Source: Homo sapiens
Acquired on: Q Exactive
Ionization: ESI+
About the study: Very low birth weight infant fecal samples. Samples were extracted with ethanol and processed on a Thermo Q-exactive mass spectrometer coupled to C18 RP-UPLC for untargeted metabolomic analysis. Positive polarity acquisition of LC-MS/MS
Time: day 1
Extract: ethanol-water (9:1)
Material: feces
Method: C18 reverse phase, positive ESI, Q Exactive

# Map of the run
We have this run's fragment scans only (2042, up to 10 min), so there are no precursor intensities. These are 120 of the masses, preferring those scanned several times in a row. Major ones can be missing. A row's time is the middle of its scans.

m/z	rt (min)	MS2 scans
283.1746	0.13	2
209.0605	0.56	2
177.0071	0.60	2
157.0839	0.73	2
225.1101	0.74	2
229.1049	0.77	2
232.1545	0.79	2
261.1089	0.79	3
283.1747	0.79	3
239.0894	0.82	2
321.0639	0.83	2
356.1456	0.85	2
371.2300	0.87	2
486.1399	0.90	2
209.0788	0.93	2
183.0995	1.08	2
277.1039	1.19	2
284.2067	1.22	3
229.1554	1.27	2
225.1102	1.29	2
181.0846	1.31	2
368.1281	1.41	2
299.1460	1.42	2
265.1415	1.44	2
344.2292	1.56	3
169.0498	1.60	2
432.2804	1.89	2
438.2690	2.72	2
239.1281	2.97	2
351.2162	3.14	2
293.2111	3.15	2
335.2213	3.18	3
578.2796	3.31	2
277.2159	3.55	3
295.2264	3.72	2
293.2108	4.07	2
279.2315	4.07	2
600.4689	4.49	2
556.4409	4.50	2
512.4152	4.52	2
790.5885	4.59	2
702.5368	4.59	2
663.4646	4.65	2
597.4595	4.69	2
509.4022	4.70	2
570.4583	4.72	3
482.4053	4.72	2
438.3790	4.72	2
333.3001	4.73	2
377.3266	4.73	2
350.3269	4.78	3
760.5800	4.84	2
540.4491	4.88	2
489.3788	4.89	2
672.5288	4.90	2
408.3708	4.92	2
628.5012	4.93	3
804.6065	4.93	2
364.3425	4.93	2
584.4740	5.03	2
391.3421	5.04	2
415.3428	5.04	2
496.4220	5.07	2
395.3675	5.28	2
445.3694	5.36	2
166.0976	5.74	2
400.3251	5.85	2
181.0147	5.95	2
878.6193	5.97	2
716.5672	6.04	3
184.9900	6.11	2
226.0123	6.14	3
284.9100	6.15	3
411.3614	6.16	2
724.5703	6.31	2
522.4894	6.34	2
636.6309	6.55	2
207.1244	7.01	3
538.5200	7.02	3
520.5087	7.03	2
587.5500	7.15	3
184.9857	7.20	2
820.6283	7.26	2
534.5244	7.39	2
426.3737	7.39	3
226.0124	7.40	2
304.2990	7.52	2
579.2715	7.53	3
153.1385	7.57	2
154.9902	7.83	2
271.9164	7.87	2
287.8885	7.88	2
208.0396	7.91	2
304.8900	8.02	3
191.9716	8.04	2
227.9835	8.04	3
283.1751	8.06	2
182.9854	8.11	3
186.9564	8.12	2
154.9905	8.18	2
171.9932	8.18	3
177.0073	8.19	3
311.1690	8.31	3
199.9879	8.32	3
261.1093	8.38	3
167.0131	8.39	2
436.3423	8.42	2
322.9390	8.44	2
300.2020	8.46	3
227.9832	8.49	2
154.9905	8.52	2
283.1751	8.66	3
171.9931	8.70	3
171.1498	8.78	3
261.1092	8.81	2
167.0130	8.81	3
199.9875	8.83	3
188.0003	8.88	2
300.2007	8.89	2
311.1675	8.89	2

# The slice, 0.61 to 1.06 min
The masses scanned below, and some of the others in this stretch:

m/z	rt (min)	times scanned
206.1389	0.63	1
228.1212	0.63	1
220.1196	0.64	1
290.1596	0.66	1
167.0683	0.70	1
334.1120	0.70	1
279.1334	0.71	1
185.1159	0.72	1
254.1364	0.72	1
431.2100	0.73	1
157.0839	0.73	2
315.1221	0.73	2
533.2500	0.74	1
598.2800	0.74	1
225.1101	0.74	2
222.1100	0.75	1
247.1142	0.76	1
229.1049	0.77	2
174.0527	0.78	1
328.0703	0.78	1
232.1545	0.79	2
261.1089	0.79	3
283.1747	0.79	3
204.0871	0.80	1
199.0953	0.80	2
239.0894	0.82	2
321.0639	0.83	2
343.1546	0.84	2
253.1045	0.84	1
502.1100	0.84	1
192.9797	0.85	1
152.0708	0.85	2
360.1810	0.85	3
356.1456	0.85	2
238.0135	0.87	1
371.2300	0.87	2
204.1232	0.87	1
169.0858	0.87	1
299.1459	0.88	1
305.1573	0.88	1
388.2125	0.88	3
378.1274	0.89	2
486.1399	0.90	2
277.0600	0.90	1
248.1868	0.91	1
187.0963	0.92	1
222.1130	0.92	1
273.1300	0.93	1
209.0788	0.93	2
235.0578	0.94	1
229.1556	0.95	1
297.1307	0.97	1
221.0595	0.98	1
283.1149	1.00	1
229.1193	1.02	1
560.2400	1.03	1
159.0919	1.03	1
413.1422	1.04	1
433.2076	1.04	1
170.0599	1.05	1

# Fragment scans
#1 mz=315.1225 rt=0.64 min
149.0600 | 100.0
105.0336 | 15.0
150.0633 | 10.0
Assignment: [M+H]+ of C18H18O5, probably Diethylene glycol dibenzoate, O=C(OCCOCCOC(=O)c1ccccc1)c1ccccc1. (p = 0.84).
Peak formulas, by exact mass:
  105.0336 = C7H5O+ benzoyl
  149.0600 = C9H9O2+ (piece *CCOC(=O)c1ccccc1)
Ranked candidates for C18H18O5 [M+H]+:
  Diethylene glycol dibenzoate, O=C(OCCOCCOC(=O)c1ccccc1)c1ccccc1 (84%)
  none of these (16%)

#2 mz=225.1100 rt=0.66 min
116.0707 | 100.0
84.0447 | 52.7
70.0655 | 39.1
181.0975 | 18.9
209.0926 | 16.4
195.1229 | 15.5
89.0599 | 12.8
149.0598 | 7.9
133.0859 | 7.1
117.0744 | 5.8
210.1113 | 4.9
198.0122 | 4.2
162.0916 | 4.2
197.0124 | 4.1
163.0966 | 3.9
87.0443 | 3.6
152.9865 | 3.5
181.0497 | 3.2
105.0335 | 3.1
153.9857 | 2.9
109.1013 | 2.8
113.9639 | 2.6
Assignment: By mass alone: 116.0707 C5H10NO2+, 89.0599 C4H9O2+, 70.0655 C4H8N+. Commonly read as 70.0655 (proline immonium), though other structures fit.

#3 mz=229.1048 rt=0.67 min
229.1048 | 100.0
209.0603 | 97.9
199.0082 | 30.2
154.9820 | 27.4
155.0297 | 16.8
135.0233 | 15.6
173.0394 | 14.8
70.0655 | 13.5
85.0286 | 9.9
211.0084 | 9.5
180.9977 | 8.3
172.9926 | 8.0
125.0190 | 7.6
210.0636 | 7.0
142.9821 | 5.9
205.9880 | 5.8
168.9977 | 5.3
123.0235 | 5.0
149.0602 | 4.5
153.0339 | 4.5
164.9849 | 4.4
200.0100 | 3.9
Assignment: By mass alone: 70.0655 C4H8N+.

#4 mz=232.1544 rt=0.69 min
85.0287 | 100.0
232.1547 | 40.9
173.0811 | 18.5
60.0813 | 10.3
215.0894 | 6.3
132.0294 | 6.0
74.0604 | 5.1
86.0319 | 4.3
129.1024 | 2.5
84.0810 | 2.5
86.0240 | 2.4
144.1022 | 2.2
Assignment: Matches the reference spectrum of CAR 4:0: C11H21NO4, ion [M+H]+. Branching and the place of the chain on the backbone are not determined.
Peak formulas, by exact mass:
  60.0813 = C3H10N+
  85.0287 = C4H5O2+
  144.1022 = C7H14NO2+ loss of C4H8O2
  173.0811 = C8H13O4+ loss of C3H9N
  232.1547 = C11H22NO4+ (precursor)

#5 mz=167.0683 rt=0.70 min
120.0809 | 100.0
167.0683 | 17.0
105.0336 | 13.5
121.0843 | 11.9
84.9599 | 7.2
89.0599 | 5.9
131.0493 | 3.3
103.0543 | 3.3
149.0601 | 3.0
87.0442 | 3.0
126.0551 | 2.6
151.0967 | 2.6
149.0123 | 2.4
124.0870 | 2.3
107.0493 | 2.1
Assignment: By mass alone: 89.0599 C4H9O2+.

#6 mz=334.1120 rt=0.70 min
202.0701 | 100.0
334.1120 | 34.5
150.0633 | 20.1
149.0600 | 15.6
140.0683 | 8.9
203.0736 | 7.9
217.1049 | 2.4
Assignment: Likely formula C12H17N5O5 ([M+Na]+, ion C12H17N5NaO5+). (p = 0.92). Class: Purine nucleosides.
Peak formulas, by exact mass:
  140.0683 = C5H11NNaO2+
  149.0600 = C9H9O2+
  202.0701 = C7H9N5NaO+
  334.1120 = C12H17N5NaO5+ (precursor)

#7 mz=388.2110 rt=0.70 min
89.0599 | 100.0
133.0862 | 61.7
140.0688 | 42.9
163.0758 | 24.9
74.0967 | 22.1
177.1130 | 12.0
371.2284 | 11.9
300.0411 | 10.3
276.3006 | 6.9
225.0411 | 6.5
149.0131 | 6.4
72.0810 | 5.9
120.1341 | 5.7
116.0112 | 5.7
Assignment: Best ion formula, uncertain: C22H30NO5+. (p = 0.64).
Peak formulas, by exact mass:
  72.0810 = C4H10N+
  74.0967 = C4H12N+
  163.0758 = C10H11O2+

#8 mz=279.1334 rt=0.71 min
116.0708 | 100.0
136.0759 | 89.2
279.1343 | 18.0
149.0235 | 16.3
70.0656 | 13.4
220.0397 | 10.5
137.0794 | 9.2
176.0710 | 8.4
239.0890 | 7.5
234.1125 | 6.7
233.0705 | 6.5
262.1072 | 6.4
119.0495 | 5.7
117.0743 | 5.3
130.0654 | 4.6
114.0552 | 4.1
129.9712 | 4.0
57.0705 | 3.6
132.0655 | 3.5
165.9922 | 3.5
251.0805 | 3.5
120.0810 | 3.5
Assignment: [M+H]+ of C14H18N2O4. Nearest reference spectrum tyrosyl-proline, NC(Cc1ccc(O)cc1)C(=O)N1CCCC1C(=O)O; the fit is partial, so an isomer is as likely. Class: Carboxylic acids and derivatives.
Peak formulas, by exact mass:
  70.0656 = C4H8N+
  114.0552 = C5H8NO2+
  116.0708 = C5H10NO2+
  119.0495 = C8H7O+
  120.0810 = C8H10N+
  136.0759 = C8H10NO+
  149.0235 = C8H5O3+
  234.1125 = C13H16NO3+ loss of CH3NO
  262.1072 = C14H16NO4+ loss of NH3
  279.1343 = C14H19N2O4+ (precursor)

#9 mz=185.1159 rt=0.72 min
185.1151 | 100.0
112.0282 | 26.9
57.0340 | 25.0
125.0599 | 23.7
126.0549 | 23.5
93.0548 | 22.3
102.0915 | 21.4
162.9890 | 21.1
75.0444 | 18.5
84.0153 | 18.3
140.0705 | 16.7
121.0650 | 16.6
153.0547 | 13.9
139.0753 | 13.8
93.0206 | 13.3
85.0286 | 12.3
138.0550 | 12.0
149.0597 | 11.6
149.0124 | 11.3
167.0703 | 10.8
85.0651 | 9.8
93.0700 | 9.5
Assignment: Neutral losses: C2H6O to 139.0753. By mass alone: 93.0700 C7H9+, 93.0548 C3H9O3+, 85.0286 C4H5O2+, 75.0444 C3H7O2+, 57.0340 C3H5O+.

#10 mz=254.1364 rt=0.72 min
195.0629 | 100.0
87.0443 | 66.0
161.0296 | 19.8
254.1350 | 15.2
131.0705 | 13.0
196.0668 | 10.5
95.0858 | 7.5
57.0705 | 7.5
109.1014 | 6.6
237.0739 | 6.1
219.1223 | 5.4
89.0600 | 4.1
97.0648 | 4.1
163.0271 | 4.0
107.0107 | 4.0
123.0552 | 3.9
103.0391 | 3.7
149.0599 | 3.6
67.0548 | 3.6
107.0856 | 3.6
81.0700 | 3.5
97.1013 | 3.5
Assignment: Elutes with scan 4, and together they fit one molecule, C11H21NO4, as [M+H]+ there and [M+Na]+ here. So this ion is probably C11H21NNaO4+.
Peak formulas, by exact mass:
  57.0705 = C4H9+
  87.0443 = C4H7O2+
  89.0600 = C4H9O2+
  95.0858 = C7H11+
  97.0648 = C6H9O+
  107.0107 = C4H4NaO2+
  109.1014 = C8H13+
  131.0705 = C6H11O3+
  195.0629 = C8H12NaO4+ loss of C3H9N
  254.1350 = C11H21NNaO4+ (precursor)

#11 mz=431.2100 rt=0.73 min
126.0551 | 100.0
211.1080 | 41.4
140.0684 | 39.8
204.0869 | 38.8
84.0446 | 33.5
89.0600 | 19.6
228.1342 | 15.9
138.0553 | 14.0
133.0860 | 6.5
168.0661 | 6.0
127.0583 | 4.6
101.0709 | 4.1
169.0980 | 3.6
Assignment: Best ion formula, uncertain: C18H31N4O8+. (p = 0.53).
Peak formulas, by exact mass:
  84.0446 = C4H6NO+
  89.0600 = C4H9O2+
  101.0709 = C4H9N2O+
  126.0551 = C6H8NO2+
  133.0860 = C6H13O3+
  138.0553 = C7H8NO2+
  140.0684 = C5H8N4O+•
  168.0661 = C8H10NO3+
  204.0869 = C8H14NO5+
  211.1080 = C10H15N2O3+
  228.1342 = C10H18N3O3+

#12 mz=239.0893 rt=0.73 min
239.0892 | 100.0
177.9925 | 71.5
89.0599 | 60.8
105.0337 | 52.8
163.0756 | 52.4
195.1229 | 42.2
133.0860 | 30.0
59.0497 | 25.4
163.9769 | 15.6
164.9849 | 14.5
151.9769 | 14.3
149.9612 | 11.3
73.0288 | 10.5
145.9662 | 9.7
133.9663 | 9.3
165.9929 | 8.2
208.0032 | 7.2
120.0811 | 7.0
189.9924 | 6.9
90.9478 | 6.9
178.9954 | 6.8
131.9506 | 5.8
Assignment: Best ion formula, uncertain: C10H16NaO5+. This scan alone may not settle the call. (p = 0.69).
Peak formulas, by exact mass:
  59.0497 = C3H7O+
  73.0288 = C3H5O2+
  89.0599 = C4H9O2+
  105.0337 = C7H5O+
  133.0860 = C6H13O3+
  163.0756 = C10H11O2+
  239.0892 = C10H16NaO5+ (precursor)

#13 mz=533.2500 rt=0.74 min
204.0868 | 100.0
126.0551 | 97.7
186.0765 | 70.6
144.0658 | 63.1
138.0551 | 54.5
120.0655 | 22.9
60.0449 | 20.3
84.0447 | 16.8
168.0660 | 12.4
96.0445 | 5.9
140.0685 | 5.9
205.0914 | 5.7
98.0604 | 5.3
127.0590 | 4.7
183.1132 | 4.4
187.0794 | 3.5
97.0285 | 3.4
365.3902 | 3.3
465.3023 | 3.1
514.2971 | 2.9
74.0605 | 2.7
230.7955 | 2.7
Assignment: By mass alone: 144.0658 C6H10NO3+, 120.0655 C4H10NO3+, 84.0447 C4H6NO+, 60.0449 C2H6NO+. Commonly read as 84.0447 (glutamate or glutamine fragment), though other structures fit.

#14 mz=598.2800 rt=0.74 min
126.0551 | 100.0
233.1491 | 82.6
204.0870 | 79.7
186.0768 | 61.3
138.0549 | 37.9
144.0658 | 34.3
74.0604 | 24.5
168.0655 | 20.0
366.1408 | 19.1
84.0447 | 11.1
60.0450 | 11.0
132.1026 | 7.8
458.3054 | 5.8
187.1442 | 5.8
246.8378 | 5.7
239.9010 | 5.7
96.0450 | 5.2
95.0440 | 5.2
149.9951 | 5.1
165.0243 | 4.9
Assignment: Likely formula C24H43N3O14 ([M+H]+, ion C24H44N3O14+). (p = 0.99). Class: Organooxygen compounds.
Peak formulas, by exact mass:
  60.0450 = C2H6NO+
  74.0604 = C3H8NO+
  84.0447 = C4H6NO+
  96.0450 = C5H6NO+
  126.0551 = C6H8NO2+
  132.1026 = C6H14NO2+
  138.0549 = C7H8NO2+
  144.0658 = C6H10NO3+
  168.0655 = C8H10NO3+
  186.0768 = C8H12NO4+
  187.1442 = C9H19N2O2+
  204.0870 = C8H14NO5+
  233.1491 = C10H21N2O4+
  366.1408 = C14H24NO10+
Ranked candidates for C24H43N3O14 [M+H]+:
  CCC(C)C(NC(=O)C(N)C(C)OC1OC(CO)C(O)C(OC2OC(CO)C(O)C(O)C2O)C1NC(C)=O)C(=O)O (in silico) (8%)
  CC(=O)NC1C(OC(C)C(N)C(=O)NC(CC(C)C)C(=O)O)OC(CO)C(O)C1OC1OC(CO)C(O)C(O)C1O (in silico) (4%)
  none of these (88%)

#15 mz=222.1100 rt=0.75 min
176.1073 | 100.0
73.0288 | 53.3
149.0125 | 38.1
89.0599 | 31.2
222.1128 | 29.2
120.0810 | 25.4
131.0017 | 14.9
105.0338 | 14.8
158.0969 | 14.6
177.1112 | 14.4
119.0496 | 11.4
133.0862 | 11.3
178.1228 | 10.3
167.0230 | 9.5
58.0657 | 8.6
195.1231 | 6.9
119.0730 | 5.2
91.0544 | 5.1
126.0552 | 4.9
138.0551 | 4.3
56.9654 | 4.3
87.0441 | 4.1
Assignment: Likely formula C12H15NO3 ([M+H]+, ion C12H16NO3+). (p = 0.82).
Peak formulas, by exact mass:
  58.0657 = C3H8N+
  73.0288 = C3H5O2+
  87.0441 = C4H7O2+
  91.0544 = C7H7+
  105.0338 = C7H5O+
  119.0496 = C8H7O+
  120.0810 = C8H10N+
  126.0552 = C6H8NO2+ loss of C6H8O
  138.0551 = C7H8NO2+ loss of C5H8O
  158.0969 = C11H12N+ loss of CH2O2 + H2O
  176.1073 = C11H14NO+ loss of CH2O2
  178.1228 = C11H16NO+ loss of CO2
  222.1128 = C12H16NO3+ (precursor)

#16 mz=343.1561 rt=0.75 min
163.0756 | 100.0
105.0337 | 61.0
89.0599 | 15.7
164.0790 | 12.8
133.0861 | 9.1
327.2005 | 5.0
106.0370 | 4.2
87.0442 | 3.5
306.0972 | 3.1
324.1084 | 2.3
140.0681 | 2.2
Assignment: Tentatively Di(propylene glycol) dibenzoate, CC(COCC(C)OC(=O)c1ccccc1)OC(=O)c1ccccc1 or a related isomer (C20H22O5, [M+H]+). This scan alone may not settle the call. (p = 0.65).
Peak formulas, by exact mass:
  105.0337 = C7H5O+
  163.0756 = C10H11O2+
Ranked candidates for C20H22O5 [M+H]+:
  Di(propylene glycol) dibenzoate, CC(COCC(C)OC(=O)c1ccccc1)OC(=O)c1ccccc1 (44%)
  2-(2-benzoyloxypropoxy)propyl benzoate, CC(COC(=O)c1ccccc1)OCC(C)OC(=O)c1ccccc1 (8%)
  3-(3-benzoyloxypropoxy)propyl benzoate, O=C(OCCCOCCCOC(=O)c1ccccc1)c1ccccc1 (7%)
  2-(1-benzoyloxypropan-2-yloxy)propyl benzoate, CC(COC(=O)c1ccccc1)OC(C)COC(=O)c1ccccc1 (6%)
  none of these (35%)

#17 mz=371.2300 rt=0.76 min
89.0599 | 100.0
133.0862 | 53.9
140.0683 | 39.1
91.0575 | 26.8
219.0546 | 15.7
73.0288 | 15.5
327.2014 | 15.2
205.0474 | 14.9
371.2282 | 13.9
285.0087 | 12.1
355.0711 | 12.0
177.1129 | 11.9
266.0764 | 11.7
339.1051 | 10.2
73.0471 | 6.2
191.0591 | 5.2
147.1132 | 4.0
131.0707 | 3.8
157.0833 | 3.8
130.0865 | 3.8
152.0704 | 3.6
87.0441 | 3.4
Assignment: [M+H]+ of C16H34O9; probably Octaethylene glycol, OCCOCCOCCOCCOCCOCCOCCOCCO or a near isomer. (p = 0.84).
Peak formulas, by exact mass:
  73.0288 = C3H5O2+
  89.0599 = C4H9O2+
  133.0862 = C6H13O3+
  177.1129 = C8H17O4+
  327.2014 = C14H31O8+ loss of C2H4O
  371.2282 = C16H35O9+ (precursor)
Ranked candidates for C16H34O9 [M+H]+:
  Octaethylene glycol, OCCOCCOCCOCCOCCOCCOCCOCCO (49%)
  none of these (51%)

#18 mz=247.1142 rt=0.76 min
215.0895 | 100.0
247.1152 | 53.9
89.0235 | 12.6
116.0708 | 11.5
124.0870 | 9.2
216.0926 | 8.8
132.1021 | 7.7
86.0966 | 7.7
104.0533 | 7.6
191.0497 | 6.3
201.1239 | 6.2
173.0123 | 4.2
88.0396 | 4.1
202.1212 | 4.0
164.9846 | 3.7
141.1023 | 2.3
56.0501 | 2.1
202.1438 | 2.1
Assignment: Best ion formula, uncertain: C9H20NaO6+. This scan alone may not settle the call. (p = 0.69).
Peak formulas, by exact mass:
  89.0235 = C3H5O3+
  215.0895 = C8H16NaO5+ loss of CH4O
  247.1152 = C9H20NaO6+ (precursor)

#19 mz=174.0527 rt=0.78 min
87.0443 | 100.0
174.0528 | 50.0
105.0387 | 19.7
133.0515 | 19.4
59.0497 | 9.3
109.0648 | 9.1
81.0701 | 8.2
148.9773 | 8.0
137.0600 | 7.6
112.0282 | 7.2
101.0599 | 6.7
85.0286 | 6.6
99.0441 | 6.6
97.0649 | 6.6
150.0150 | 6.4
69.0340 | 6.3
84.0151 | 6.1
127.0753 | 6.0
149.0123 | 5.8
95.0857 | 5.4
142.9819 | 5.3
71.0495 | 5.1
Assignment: Likely formula C8H9NO2 ([M+Na]+, ion C8H9NNaO2+). This ion alone may not settle the call. (p = 0.89).
Peak formulas, by exact mass:
  59.0497 = C3H7O+
  69.0340 = C4H5O+
  71.0495 = C4H7O+
  81.0701 = C6H9+ loss of C2NNaO2
  85.0286 = C4H5O2+ loss of C4H4NNa
  87.0443 = C4H7O2+ loss of C4H2NNa
  97.0649 = C6H9O+ loss of C2NNaO
  99.0441 = C5H7O2+ loss of C3H2NNa
  109.0648 = C7H9O+ loss of CNNaO
  133.0515 = C8H7NO+•
  137.0600 = C8H9O2+ loss of NNa
  174.0528 = C8H9NNaO2+ (precursor)

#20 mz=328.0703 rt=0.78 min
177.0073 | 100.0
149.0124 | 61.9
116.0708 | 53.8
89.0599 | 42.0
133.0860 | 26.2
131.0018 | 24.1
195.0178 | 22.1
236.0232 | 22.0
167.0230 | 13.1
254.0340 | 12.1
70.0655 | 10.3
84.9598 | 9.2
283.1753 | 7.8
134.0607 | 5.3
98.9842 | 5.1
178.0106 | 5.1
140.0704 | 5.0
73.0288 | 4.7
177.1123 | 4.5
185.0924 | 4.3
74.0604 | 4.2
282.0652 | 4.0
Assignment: By mass alone: 116.0708 C5H10NO2+, 89.0599 C4H9O2+, 70.0655 C4H8N+. Commonly read as 89.0599 (polyethylene glycol unit), though other structures fit.

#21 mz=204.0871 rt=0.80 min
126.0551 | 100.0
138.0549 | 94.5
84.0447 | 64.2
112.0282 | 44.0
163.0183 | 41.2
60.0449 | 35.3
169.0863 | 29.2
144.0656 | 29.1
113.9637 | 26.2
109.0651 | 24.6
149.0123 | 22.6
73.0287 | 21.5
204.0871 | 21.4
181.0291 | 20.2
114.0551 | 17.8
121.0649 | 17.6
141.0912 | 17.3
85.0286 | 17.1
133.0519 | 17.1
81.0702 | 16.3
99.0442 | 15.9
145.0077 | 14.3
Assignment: [M+H-H2O]+ of C8H15NO6; probably N-acetylglucosamine, CC(=O)NC1C(O)OC(CO)C(O)C1O or a near isomer. (p = 0.82).
Peak formulas, by exact mass:
  60.0449 = C2H6NO+
  73.0287 = C3H5O2+
  81.0702 = C6H9+
  84.0447 = C4H6NO+
  85.0286 = C4H5O2+
  99.0442 = C5H7O2+
  109.0651 = C7H9O+ loss of CH5NO4
  114.0551 = C5H8NO2+ loss of C3H6O3
  126.0551 = C6H8NO2+ loss of C2H6O3
  133.0519 = C8H7NO+•
  138.0549 = C7H8NO2+
  144.0656 = C6H10NO3+ loss of C2H4O2
  204.0871 = C8H14NO5+ (precursor)
Ranked candidates:
  N-acetylglucosamine, CC(=O)NC1C(O)OC(CO)C(O)C1O as [M+H-H2O]+ (48%)
  N-Acetyl-D-Mannosamine, CC(=O)NC(C=O)C(O)C(O)C(O)CO as [M+H-H2O]+ (11%)
  CC1=NC2C(O1)OC(CO)C(O)C2O as [M+H]+ (4%)
  none of these (37%)

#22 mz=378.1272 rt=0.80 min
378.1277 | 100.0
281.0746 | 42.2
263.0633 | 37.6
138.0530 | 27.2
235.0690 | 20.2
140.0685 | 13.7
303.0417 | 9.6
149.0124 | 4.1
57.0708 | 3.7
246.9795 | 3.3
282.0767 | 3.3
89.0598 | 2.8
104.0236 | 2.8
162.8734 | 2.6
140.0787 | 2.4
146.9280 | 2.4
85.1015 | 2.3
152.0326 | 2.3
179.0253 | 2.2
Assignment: Likely formula C15H21N3O7 ([M+Na]+, ion C15H21N3NaO7+). (p = 0.94).
Peak formulas, by exact mass:
  57.0708 = C4H9+
  85.1015 = C6H13+
  89.0598 = C4H9O2+
  138.0530 = C5H9NNaO2+
  140.0685 = C5H11NNaO2+
  140.0787 = C4H11N3NaO+
  152.0326 = C5H7NNaO3+
  235.0690 = C9H12N2NaO4+
  263.0633 = C10H12N2NaO5+
  281.0746 = C10H14N2NaO6+ loss of C5H7NO
  378.1277 = C15H21N3NaO7+ (precursor)
Ranked candidates for C15H21N3O7 [M+Na]+:
  O=C(O)CCC(NC(=O)C1CCC(=O)N1)C(=O)N1CCCC1C(=O)O (in silico) (20%)
  none of these (80%)

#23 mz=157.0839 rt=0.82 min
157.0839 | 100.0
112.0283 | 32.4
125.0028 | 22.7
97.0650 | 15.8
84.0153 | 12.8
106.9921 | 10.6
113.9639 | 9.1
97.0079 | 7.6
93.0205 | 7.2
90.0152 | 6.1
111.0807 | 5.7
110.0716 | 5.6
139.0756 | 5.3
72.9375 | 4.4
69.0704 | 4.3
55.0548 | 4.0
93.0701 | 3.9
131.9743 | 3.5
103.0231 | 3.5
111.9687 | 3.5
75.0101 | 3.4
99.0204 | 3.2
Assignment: Best ion formula, uncertain: C6H14NaO3+. This scan alone may not settle the call.

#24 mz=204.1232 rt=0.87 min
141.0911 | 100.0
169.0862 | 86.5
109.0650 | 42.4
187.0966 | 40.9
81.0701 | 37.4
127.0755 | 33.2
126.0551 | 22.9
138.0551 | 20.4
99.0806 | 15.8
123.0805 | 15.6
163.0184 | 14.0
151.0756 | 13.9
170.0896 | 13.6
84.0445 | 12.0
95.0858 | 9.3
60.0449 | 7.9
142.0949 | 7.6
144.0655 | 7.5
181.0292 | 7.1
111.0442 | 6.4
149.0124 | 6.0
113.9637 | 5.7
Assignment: The ion is C9H18NO4+. (p = 1.00).
Peak formulas, by exact mass:
  81.0701 = C6H9+
  95.0858 = C7H11+
  99.0806 = C6H11O+
  109.0650 = C7H9O+
  111.0442 = C6H7O2+
  123.0805 = C8H11O+
  127.0755 = C7H11O2+ loss of C2H7NO2
  141.0911 = C8H13O2+ loss of CH5NO2
  151.0756 = C9H11O2+ loss of 2 H2O + NH3
  169.0862 = C9H13O3+ loss of H2O + NH3
  187.0966 = C9H15O4+ loss of NH3

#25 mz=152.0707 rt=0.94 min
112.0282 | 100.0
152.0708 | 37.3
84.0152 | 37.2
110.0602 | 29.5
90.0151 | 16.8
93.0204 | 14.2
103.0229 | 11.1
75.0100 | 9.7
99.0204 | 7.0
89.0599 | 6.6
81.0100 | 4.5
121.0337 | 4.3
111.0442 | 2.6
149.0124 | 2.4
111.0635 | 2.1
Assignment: Comes out with scan 19, and together they fit one molecule, C8H9NO2, as [M+Na]+ there and [M+H]+ here. The ion is then C8H10NO2+.

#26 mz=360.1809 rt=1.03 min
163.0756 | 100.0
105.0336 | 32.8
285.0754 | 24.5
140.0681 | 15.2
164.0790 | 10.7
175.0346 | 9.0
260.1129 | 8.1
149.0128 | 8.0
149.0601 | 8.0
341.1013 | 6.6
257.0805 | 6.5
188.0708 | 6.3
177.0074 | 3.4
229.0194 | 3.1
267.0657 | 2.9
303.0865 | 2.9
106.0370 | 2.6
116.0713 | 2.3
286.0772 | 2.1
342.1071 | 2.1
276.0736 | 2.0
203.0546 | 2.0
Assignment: The ion is C20H26NO5+. (p = 0.98).
Peak formulas, by exact mass:
  105.0336 = C7H5O+
  149.0601 = C9H9O2+
  163.0756 = C10H11O2+
  188.0708 = C11H10NO2+
  257.0805 = C15H13O4+

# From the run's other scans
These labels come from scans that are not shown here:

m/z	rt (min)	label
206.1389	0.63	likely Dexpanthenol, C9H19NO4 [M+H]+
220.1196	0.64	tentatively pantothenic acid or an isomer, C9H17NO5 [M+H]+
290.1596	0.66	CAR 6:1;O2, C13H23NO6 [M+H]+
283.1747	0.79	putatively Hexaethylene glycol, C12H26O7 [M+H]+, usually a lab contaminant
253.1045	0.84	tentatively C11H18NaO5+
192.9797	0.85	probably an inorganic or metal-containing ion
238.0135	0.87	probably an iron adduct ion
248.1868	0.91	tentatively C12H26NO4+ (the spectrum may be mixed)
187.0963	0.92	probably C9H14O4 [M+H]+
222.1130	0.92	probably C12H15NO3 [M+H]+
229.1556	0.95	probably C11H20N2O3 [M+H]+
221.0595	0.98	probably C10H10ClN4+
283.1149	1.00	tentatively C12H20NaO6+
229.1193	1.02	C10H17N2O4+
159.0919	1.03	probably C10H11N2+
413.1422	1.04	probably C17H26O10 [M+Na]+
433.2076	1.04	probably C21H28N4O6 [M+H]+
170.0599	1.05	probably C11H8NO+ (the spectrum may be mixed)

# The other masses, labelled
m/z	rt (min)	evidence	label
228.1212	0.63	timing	probably [M+Na]+ of the molecule that gives 206.1389 (likely Dexpanthenol)
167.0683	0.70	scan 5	unknown
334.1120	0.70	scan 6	probably C12H17N5O5 [M+Na]+
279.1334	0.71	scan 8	tentatively tyrosyl-proline or an isomer, C14H18N2O4 [M+H]+
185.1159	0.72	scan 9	unknown
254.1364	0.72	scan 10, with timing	probably [M+Na]+ of the molecule that gives 232.1545 (putatively CAR 4:0)
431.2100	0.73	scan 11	tentatively C18H31N4O8+
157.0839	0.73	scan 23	tentatively C6H14NaO3+
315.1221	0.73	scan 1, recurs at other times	likely Diethylene glycol dibenzoate, C18H18O5 [M+H]+, usually a lab contaminant (perhaps background, or a peak's tail)
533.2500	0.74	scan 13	unknown
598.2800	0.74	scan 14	probably C24H43N3O14 [M+H]+
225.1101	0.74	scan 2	unknown
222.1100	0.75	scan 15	probably C12H15NO3 [M+H]+
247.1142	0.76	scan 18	tentatively C9H20NaO6+
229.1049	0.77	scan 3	unknown
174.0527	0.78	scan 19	probably C8H9NO2 [M+Na]+
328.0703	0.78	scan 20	unknown
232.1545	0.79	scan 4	putatively CAR 4:0, C11H21NO4 [M+H]+
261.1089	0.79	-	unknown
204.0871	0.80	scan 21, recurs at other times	likely N-acetylglucosamine or an isomer, C8H15NO6 [M+H-H2O]+ (perhaps background, or a peak's tail)
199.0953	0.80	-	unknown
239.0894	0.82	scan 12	tentatively C10H16NaO5+
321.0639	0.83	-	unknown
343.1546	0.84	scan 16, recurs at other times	tentatively Di(propylene glycol) dibenzoate or an isomer, C20H22O5 [M+H]+, usually a lab contaminant (perhaps background, or a peak's tail)
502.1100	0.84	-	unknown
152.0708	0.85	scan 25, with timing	probably [M+H]+ of the molecule that gives 174.0527 (C8H9NO2)
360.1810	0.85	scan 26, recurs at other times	C20H26NO5+ (perhaps background, or a peak's tail)
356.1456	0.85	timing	probably [M+H]+ of the molecule that gives 378.1274 (C15H21N3O7)
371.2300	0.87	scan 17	likely Octaethylene glycol or an isomer, C16H34O9 [M+H]+, usually a lab contaminant
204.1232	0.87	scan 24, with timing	probably [M+NH4]+ of the molecule that gives 187.0963 (C9H14O4)
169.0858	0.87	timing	probably [M+H-H2O]+ of the molecule that gives 187.0963 (C9H14O4)
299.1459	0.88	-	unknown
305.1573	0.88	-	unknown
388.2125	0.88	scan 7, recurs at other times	tentatively C22H30NO5+ (perhaps background, or a peak's tail)
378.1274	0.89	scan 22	probably C15H21N3O7 [M+Na]+
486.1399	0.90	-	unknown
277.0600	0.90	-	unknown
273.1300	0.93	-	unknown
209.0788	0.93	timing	probably [M+Na]+ of the molecule that gives 187.0963 (C9H14O4)
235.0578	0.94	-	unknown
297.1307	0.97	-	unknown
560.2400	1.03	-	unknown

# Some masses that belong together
- At 0.63 min, 2 masses probably come from one molecule, likely Dexpanthenol (C9H19NO4): 206.1389 [M+H]+ and 228.1212 [M+Na]+.
- At 0.78 min, 2 masses probably come from one molecule, C8H9NO2: 174.0527 [M+Na]+ and 152.0708 [M+H]+.
- At 0.79 min, 2 masses probably come from one molecule, putatively CAR 4:0 (C11H21NO4): 232.1545 [M+H]+ and 254.1364 [M+Na]+.
- At 0.89 min, 2 masses probably come from one molecule, C15H21N3O7: 378.1274 [M+Na]+ and 356.1456 [M+H]+.
- At 0.92 min, 4 masses probably come from one molecule, C9H14O4: 187.0963 [M+H]+, 209.0788 [M+Na]+, 204.1232 [M+NH4]+ and 169.0858 [M+H-H2O]+.